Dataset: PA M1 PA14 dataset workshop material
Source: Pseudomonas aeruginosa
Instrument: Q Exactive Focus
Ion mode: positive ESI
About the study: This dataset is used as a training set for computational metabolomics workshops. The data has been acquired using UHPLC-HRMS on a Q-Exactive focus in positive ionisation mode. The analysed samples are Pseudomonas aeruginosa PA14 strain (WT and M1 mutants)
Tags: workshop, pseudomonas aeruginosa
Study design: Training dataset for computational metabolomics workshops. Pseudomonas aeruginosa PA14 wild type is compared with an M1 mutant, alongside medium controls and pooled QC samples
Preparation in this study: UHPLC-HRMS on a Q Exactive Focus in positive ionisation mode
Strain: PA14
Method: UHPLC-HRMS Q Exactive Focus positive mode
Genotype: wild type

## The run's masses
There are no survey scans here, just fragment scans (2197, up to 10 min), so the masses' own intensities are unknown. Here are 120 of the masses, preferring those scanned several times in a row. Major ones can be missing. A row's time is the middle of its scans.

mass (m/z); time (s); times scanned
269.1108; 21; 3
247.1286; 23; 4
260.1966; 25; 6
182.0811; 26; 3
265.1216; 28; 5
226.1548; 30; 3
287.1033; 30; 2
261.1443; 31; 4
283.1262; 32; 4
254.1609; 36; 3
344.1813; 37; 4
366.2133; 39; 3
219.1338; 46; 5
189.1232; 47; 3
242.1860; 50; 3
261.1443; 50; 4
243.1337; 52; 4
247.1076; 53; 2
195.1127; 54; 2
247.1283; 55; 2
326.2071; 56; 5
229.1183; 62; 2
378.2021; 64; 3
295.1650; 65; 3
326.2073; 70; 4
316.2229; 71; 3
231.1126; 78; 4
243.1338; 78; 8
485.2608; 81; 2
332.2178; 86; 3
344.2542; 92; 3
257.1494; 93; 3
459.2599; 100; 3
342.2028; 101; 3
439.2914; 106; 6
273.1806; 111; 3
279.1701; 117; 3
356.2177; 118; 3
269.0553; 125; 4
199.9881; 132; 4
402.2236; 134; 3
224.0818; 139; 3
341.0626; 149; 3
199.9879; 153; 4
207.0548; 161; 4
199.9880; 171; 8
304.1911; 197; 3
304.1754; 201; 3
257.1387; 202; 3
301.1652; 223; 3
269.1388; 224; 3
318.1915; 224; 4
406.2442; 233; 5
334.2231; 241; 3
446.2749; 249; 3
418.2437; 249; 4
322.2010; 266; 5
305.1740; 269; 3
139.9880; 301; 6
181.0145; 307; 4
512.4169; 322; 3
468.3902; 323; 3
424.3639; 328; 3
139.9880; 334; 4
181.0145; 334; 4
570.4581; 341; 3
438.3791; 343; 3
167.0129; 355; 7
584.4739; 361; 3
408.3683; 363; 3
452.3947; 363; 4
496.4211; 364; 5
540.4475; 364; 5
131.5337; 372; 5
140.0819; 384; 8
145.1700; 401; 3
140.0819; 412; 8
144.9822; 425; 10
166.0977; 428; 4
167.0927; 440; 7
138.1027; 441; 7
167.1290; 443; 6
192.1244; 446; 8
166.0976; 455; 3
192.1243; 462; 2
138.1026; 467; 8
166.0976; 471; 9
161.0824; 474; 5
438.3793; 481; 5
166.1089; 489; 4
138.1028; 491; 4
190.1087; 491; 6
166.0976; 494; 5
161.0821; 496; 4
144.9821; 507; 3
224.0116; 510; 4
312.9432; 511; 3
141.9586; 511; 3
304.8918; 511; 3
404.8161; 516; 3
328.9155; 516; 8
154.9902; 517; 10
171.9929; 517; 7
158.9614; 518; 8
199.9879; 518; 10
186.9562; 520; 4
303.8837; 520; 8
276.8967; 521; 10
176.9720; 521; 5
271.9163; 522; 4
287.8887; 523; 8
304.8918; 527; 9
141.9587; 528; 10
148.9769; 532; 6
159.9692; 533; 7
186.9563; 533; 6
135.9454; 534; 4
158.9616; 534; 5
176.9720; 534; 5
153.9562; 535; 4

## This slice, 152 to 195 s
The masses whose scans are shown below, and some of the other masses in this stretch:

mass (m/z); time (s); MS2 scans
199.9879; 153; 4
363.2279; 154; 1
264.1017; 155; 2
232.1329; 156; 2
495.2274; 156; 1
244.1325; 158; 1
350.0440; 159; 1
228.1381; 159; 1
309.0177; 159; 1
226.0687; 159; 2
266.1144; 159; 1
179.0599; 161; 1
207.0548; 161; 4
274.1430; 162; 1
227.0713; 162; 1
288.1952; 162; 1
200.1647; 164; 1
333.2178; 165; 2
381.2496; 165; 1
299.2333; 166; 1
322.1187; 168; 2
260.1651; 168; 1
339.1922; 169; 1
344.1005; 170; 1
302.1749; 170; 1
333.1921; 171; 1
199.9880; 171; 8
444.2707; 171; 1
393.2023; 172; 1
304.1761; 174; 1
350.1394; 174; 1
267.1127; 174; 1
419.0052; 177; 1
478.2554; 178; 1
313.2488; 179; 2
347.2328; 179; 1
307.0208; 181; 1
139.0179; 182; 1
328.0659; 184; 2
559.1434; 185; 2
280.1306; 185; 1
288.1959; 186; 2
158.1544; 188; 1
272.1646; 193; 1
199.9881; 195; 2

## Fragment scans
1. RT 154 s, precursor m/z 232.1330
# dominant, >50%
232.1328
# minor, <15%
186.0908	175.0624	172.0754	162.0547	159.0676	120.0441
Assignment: The ion is C14H18NO2+. Class: Quinolines and derivatives.
Peaks:
- 120.0441 C7H6NO+ loss of C7H12O
- 159.0676 C10H9NO+•
- 162.0547 C9H8NO2+ loss of C5H10
- 172.0754 C11H10NO+ loss of C3H8O
- 186.0908 C12H12NO+ loss of C2H6O
- 232.1328 C14H18NO2+ (precursor)

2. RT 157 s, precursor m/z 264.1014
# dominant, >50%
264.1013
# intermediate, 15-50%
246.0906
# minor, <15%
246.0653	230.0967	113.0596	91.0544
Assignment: The ion is C17H14NO2+.
Peaks:
- 91.0544 C7H7+ loss of C10H7NO2
- 246.0906 C17H12NO+ loss of H2O
- 264.1013 C17H14NO2+ (precursor)

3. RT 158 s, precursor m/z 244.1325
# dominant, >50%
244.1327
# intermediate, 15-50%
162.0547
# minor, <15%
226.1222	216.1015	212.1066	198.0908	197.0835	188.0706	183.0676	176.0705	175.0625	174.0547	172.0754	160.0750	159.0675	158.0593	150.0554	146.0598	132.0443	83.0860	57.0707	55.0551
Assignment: The ion is C15H18NO2+.
Peaks:
- 55.0551 C4H7+ loss of C11H11NO2
- 57.0707 C4H9+ loss of C11H9NO2
- 83.0860 C6H11+ loss of C9H7NO2
- 132.0443 C8H6NO+ loss of C7H12O
- 146.0598 C9H8NO+ loss of C6H10O
- 150.0554 C8H8NO2+ loss of C7H10
- 158.0593 C10H8NO+ loss of C5H10O
- 159.0675 C10H9NO+•
- 160.0750 C10H10NO+ loss of C5H8O
- 162.0547 C9H8NO2+ loss of C6H10
- 172.0754 C11H10NO+ loss of C4H8O
- 174.0547 C10H8NO2+ loss of C5H10
- 175.0625 C10H9NO2+•
- 176.0705 C10H10NO2+ loss of C5H8
- 183.0676 C12H9NO+•
- 188.0706 C11H10NO2+ loss of C4H8
- 197.0835 C13H11NO+•
- 198.0908 C13H12NO+ loss of C2H6O
- 212.1066 C14H14NO+ loss of CH4O
- 216.1015 C13H14NO2+ loss of C2H4
- 226.1222 C15H16NO+ loss of H2O
- 244.1327 C15H18NO2+ (precursor)

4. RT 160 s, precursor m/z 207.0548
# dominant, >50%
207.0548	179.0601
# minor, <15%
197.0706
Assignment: Best structure, with high confidence: phenazine-1-carboxylic acid, O=C(O)c1cccc2nc3ccccc3nc12 (C13H8N2O2, [M+H-H2O]+).
Peaks:
- 179.0601 C12H7N2+ loss of CO
- 207.0548 C13H7N2O+ (precursor)
Possible structures for C13H8N2O2 [M+H-H2O]+ (probability):
- phenazine-1-carboxylic acid, O=C(O)c1cccc2nc3ccccc3nc12 (0.94)
- something else (0.06)

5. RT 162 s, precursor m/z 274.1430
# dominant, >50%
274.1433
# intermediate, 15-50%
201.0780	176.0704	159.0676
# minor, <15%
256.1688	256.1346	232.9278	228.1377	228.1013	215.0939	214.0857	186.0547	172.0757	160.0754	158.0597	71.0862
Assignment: Likely formula C16H19NO3 ([M+H]+, ion C16H20NO3+).
Peaks:
- 71.0862 C5H11+
- 158.0597 C10H8NO+ loss of C6H12O2
- 159.0676 C10H9NO+•
- 160.0754 C10H10NO+ loss of C6H10O2
- 172.0757 C11H10NO+ loss of C5H10O2
- 176.0704 C10H10NO2+ loss of C6H10O
- 186.0547 C11H8NO2+ loss of C5H12O
- 201.0780 C12H11NO2+•
- 214.0857 C13H12NO2+ loss of C3H8O
- 215.0939 C13H13NO2+•
- 228.1013 C14H14NO2+ loss of C2H6O
- 228.1377 C15H18NO+ loss of CH2O2
- 274.1433 C16H20NO3+ (precursor)
Possible structures for C16H19NO3 [M+H]+ (probability):
- CCCCCC(=O)Cc1cc(=O)c2ccccc2n1O (in silico) (0.10)
- something else (0.90)

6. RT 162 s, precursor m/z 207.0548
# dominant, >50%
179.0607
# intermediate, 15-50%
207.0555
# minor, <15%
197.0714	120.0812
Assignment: Best structure, with high confidence: phenazine-1-carboxylic acid, O=C(O)c1cccc2nc3ccccc3nc12 (C13H8N2O2, [M+H-H2O]+).
Peaks:
- 179.0607 C12H7N2+ loss of CO
- 207.0555 C13H7N2O+ (precursor)
Possible structures for C13H8N2O2 [M+H-H2O]+ (probability):
- phenazine-1-carboxylic acid, O=C(O)c1cccc2nc3ccccc3nc12 (0.94)
- something else (0.06)

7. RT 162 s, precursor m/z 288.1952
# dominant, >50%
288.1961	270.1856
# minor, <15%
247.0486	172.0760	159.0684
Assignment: The ion is C18H26NO2+. Class: Quinolines and derivatives.
Peaks:
- 159.0684 C10H9NO+•
- 172.0760 C11H10NO+ loss of C7H16O
- 270.1856 C18H24NO+ loss of H2O
- 288.1961 C18H26NO2+ (precursor)

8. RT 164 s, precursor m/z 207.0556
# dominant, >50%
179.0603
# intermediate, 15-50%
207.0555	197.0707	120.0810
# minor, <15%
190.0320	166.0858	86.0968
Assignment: Best structure, with high confidence: phenazine-1-carboxylic acid, O=C(O)c1cccc2nc3ccccc3nc12 (C13H8N2O2, [M+H-H2O]+).
Peaks:
- 179.0603 C12H7N2+ loss of CO
- 207.0555 C13H7N2O+ (precursor)
Possible structures for C13H8N2O2 [M+H-H2O]+ (probability):
- phenazine-1-carboxylic acid, O=C(O)c1cccc2nc3ccccc3nc12 (0.93)
- something else (0.07)

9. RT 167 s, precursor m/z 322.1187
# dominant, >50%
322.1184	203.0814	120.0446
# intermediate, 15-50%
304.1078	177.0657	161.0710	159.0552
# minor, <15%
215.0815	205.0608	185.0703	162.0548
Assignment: Likely formula C18H15N3O3 ([M+H]+, ion C18H16N3O3+).
Peaks:
- 120.0446 C7H6NO+
- 159.0552 C9H7N2O+ loss of C9H9NO2
- 161.0710 C9H9N2O+ loss of C9H7NO2
- 162.0548 C9H8NO2+ loss of C9H8N2O
- 177.0657 C9H9N2O2+ loss of C9H7NO
- 185.0703 C11H9N2O+ loss of C7H7NO2
- 203.0814 C11H11N2O2+ loss of C7H5NO
- 205.0608 C10H9N2O3+ loss of C8H7N
- 215.0815 C12H11N2O2+ loss of C6H5NO
- 304.1078 C18H14N3O2+ loss of H2O
- 322.1184 C18H16N3O3+ (precursor)

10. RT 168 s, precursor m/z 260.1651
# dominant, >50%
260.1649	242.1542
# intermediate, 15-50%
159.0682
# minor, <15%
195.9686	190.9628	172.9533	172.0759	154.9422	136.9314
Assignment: Likely formula C16H21NO2 ([M+H]+, ion C16H22NO2+). Class: Quinolines and derivatives.
Peaks:
- 159.0682 C10H9NO+•
- 172.0759 C11H10NO+ loss of C5H12O
- 242.1542 C16H20NO+ loss of H2O
- 260.1649 C16H22NO2+ (precursor)
Possible structures for C16H21NO2 [M+H]+ (probability):
- CCCCCC(O)Cc1cc(=O)c2ccccc2[nH]1 (in silico) (0.09)
- 2-(7-hydroxyheptyl)-1H-quinolin-4-one, O=c1cc(CCCCCCCO)[nH]c2ccccc12 (0.05)
- CC(O)CCCCCc1cc(O)c2ccccc2n1 (in silico) (0.05)
- something else (0.81)

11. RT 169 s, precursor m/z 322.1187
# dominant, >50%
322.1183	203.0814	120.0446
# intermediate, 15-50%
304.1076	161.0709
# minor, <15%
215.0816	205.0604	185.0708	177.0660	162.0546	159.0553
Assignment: Likely formula C18H15N3O3 ([M+H]+, ion C18H16N3O3+).
Peaks:
- 120.0446 C7H6NO+
- 159.0553 C9H7N2O+ loss of C9H9NO2
- 161.0709 C9H9N2O+ loss of C9H7NO2
- 162.0546 C9H8NO2+ loss of C9H8N2O
- 177.0660 C9H9N2O2+ loss of C9H7NO
- 185.0708 C11H9N2O+ loss of C7H7NO2
- 203.0814 C11H11N2O2+ loss of C7H5NO
- 205.0604 C10H9N2O3+ loss of C8H7N
- 215.0816 C12H11N2O2+ loss of C6H5NO
- 304.1076 C18H14N3O2+ loss of H2O
- 322.1183 C18H16N3O3+ (precursor)

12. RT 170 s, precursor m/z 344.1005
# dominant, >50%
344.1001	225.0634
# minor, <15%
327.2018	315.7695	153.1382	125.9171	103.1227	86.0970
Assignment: Comes out with scan 9, and the two masses fit one molecule, C18H15N3O3, as [M+H]+ there and [M+Na]+ here. That would make the ion C18H15N3NaO3+.
Peaks:
- 225.0634 C11H10N2NaO2+ loss of C7H5NO
- 344.1001 C18H15N3NaO3+ (precursor)

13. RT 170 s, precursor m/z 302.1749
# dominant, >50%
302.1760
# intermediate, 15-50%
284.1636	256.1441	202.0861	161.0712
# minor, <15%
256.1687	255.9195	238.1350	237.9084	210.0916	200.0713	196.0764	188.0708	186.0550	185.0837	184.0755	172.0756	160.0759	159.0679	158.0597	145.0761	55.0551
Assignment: Precursor loses H2O to 284.1636. Low-mass fragments fit 158.0597 C10H8NO+.

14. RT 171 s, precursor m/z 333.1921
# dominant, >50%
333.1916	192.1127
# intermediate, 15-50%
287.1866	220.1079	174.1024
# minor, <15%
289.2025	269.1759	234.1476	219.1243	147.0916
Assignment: Likely formula C17H24N4O3 ([M+H]+, ion C17H25N4O3+). Class: Carboxylic acids and derivatives.
Peaks:
- 147.0916 C9H11N2+ loss of C8H14N2O3
- 174.1024 C10H12N3+ loss of C7H13NO3
- 192.1127 C10H14N3O+ loss of C7H11NO2
- 219.1243 C11H15N4O+ loss of C6H10O2
- 220.1079 C11H14N3O2+ loss of C6H11NO
- 269.1759 C16H21N4+ loss of CH2O2 + H2O
- 287.1866 C16H23N4O+ loss of CH2O2
- 333.1916 C17H25N4O3+ (precursor)

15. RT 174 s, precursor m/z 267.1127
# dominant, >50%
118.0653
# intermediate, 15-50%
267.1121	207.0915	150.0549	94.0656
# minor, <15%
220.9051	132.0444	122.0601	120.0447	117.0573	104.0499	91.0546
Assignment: Likely formula C16H14N2O2 ([M+H]+, ion C16H15N2O2+).
Peaks:
- 91.0546 C7H7+ loss of C9H8N2O2
- 94.0656 C6H8N+ loss of C10H7NO2
- 104.0499 C7H6N+ loss of C9H9NO2
- 118.0653 C8H8N+ loss of C8H7NO2
- 120.0447 C7H6NO+ loss of C9H9NO
- 122.0601 C7H8NO+ loss of C9H7NO
- 132.0444 C8H6NO+ loss of C8H9NO
- 150.0549 C8H8NO2+ loss of C8H7N
- 207.0915 C14H11N2+ loss of C2H4O2
- 267.1121 C16H15N2O2+ (precursor)

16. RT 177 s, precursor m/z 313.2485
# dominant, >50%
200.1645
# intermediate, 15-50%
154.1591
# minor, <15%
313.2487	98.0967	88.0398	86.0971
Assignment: Ion formula probably C17H33N2O3+. Class: Carboxylic acids and derivatives.
Peaks:
- 86.0971 C5H12N+
- 88.0398 C3H6NO2+
- 154.1591 C10H20N+ loss of C7H13NO3
- 200.1645 C11H22NO2+ loss of C6H11NO
- 313.2487 C17H33N2O3+ (precursor)

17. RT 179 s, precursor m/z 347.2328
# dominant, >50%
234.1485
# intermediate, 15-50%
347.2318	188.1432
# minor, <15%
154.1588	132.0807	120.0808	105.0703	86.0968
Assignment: Likely formula C20H30N2O3 ([M+H]+, ion C20H31N2O3+). Class: Carboxylic acids and derivatives.
Peaks:
- 86.0968 C5H12N+
- 105.0703 C8H9+
- 120.0808 C8H10N+
- 132.0807 C9H10N+
- 154.1588 C10H20N+ loss of C10H11NO3
- 188.1432 C13H18N+ loss of C7H13NO3
- 234.1485 C14H20NO2+ loss of C6H11NO
- 347.2318 C20H31N2O3+ (precursor)
Possible structures for C20H30N2O3 [M+H]+ (probability):
- CC(C)CC(NC(Cc1ccccc1)C(=O)N1CCCCC1)C(=O)O (in silico) (0.11)
- something else (0.89)

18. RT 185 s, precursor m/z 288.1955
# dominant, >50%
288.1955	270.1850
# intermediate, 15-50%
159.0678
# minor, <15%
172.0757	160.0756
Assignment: The ion is C18H26NO2+. Class: Quinolines and derivatives.
Peaks:
- 159.0678 C10H9NO+•
- 172.0757 C11H10NO+ loss of C7H16O
- 270.1850 C18H24NO+ loss of H2O
- 288.1955 C18H26NO2+ (precursor)

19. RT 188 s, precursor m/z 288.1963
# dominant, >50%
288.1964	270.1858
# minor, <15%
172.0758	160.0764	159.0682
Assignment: The ion is C18H26NO2+. Class: Quinolines and derivatives.
Peaks:
- 159.0682 C10H9NO+•
- 172.0758 C11H10NO+ loss of C7H16O
- 270.1858 C18H24NO+ loss of H2O
- 288.1964 C18H26NO2+ (precursor)

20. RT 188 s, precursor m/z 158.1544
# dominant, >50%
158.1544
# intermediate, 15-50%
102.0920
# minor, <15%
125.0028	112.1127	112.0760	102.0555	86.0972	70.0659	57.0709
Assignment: Likely formula C9H19NO ([M+H]+, ion C9H20NO+).
Peaks:
- 70.0659 C4H8N+ loss of C5H12O
- 86.0972 C5H12N+ loss of C4H8O
- 102.0920 C5H12NO+ loss of C4H8
- 112.1127 C7H14N+ loss of C2H6O
- 158.1544 C9H20NO+ (precursor)
Possible structures for C9H19NO [M+H]+ (probability):
- N,N-dibutylformamide, CCCCN(C=O)CCCC (0.12)
- N-(2-methylpropyl)pentanamide, CCCCC(=O)NCC(C)C (0.04)
- something else (0.84)

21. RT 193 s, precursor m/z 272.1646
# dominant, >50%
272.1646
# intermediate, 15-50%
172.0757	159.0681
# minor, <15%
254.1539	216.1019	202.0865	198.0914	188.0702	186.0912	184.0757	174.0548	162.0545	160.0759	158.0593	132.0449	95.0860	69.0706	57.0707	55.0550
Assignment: Likely formula C17H21NO2 ([M+H]+, ion C17H22NO2+). Class: Quinolines and derivatives.
Peaks:
- 55.0550 C4H7+
- 57.0707 C4H9+
- 69.0706 C5H9+
- 95.0860 C7H11+ loss of C10H11NO2
- 132.0449 C8H6NO+ loss of C9H16O
- 159.0681 C10H9NO+•
- 160.0759 C10H10NO+ loss of C7H12O
- 162.0545 C9H8NO2+ loss of C8H14
- 172.0757 C11H10NO+ loss of C6H12O
- 174.0548 C10H8NO2+ loss of C7H14
- 184.0757 C12H10NO+ loss of C5H12O
- 186.0912 C12H12NO+ loss of C5H10O
- 188.0702 C11H10NO2+ loss of C6H12
- 198.0914 C13H12NO+ loss of C4H10O
- 202.0865 C12H12NO2+ loss of C5H10
- 216.1019 C13H14NO2+ loss of C4H8
- 254.1539 C17H20NO+ loss of H2O
- 272.1646 C17H22NO2+ (precursor)
Possible structures for C17H21NO2 [M+H]+ (probability):
- 2-heptyl-4-oxo-1H-quinoline-3-carbaldehyde, CCCCCCCc1[nH]c2ccccc2c(=O)c1C=O (0.09)
- CCCCCCC=Cc1cc(=O)c2ccccc2n1O (in silico) (0.06)
- something else (0.85)

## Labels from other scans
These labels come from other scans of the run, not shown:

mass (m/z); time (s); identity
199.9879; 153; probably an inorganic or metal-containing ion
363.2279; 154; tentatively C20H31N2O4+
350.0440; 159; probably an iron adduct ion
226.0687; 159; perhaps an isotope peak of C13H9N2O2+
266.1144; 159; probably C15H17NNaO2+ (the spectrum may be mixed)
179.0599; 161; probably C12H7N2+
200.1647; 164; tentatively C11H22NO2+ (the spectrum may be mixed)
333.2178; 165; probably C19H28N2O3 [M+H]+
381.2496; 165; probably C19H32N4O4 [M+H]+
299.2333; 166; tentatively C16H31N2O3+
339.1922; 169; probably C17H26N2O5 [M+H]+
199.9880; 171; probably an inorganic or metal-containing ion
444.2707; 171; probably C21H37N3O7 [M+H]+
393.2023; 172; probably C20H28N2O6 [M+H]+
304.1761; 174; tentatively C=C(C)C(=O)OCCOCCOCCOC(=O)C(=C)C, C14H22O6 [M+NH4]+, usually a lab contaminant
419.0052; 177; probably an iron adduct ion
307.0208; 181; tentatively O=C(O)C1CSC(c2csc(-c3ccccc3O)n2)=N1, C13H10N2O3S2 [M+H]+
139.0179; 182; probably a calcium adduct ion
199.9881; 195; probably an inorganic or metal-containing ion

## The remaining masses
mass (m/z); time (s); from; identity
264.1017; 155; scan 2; C17H14NO2+
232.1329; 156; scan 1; C14H18NO2+
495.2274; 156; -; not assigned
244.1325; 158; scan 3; C15H18NO2+
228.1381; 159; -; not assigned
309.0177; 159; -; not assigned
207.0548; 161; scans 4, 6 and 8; phenazine-1-carboxylic acid, C13H8N2O2 [M+H-H2O]+
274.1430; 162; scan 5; probably C16H19NO3 [M+H]+
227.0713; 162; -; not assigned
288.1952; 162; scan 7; C18H26NO2+
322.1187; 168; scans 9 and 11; probably C18H15N3O3 [M+H]+
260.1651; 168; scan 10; probably C16H21NO2 [M+H]+
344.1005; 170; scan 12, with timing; probably [M+Na]+ of the molecule that gives 322.1187 (C18H15N3O3)
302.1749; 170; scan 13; not assigned
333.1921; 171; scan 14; probably C17H24N4O3 [M+H]+
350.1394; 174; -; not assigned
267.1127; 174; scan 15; probably C16H14N2O2 [M+H]+
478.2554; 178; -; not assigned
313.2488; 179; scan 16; tentatively C17H33N2O3+
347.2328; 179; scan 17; probably C20H30N2O3 [M+H]+
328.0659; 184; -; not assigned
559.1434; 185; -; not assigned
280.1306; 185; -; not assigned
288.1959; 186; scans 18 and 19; C18H26NO2+
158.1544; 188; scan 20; probably C9H19NO [M+H]+
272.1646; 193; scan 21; probably C17H21NO2 [M+H]+

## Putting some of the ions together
- At 168 s, 2 masses probably come from one molecule, C18H15N3O3: 322.1187 [M+H]+ and 344.1005 [M+Na]+.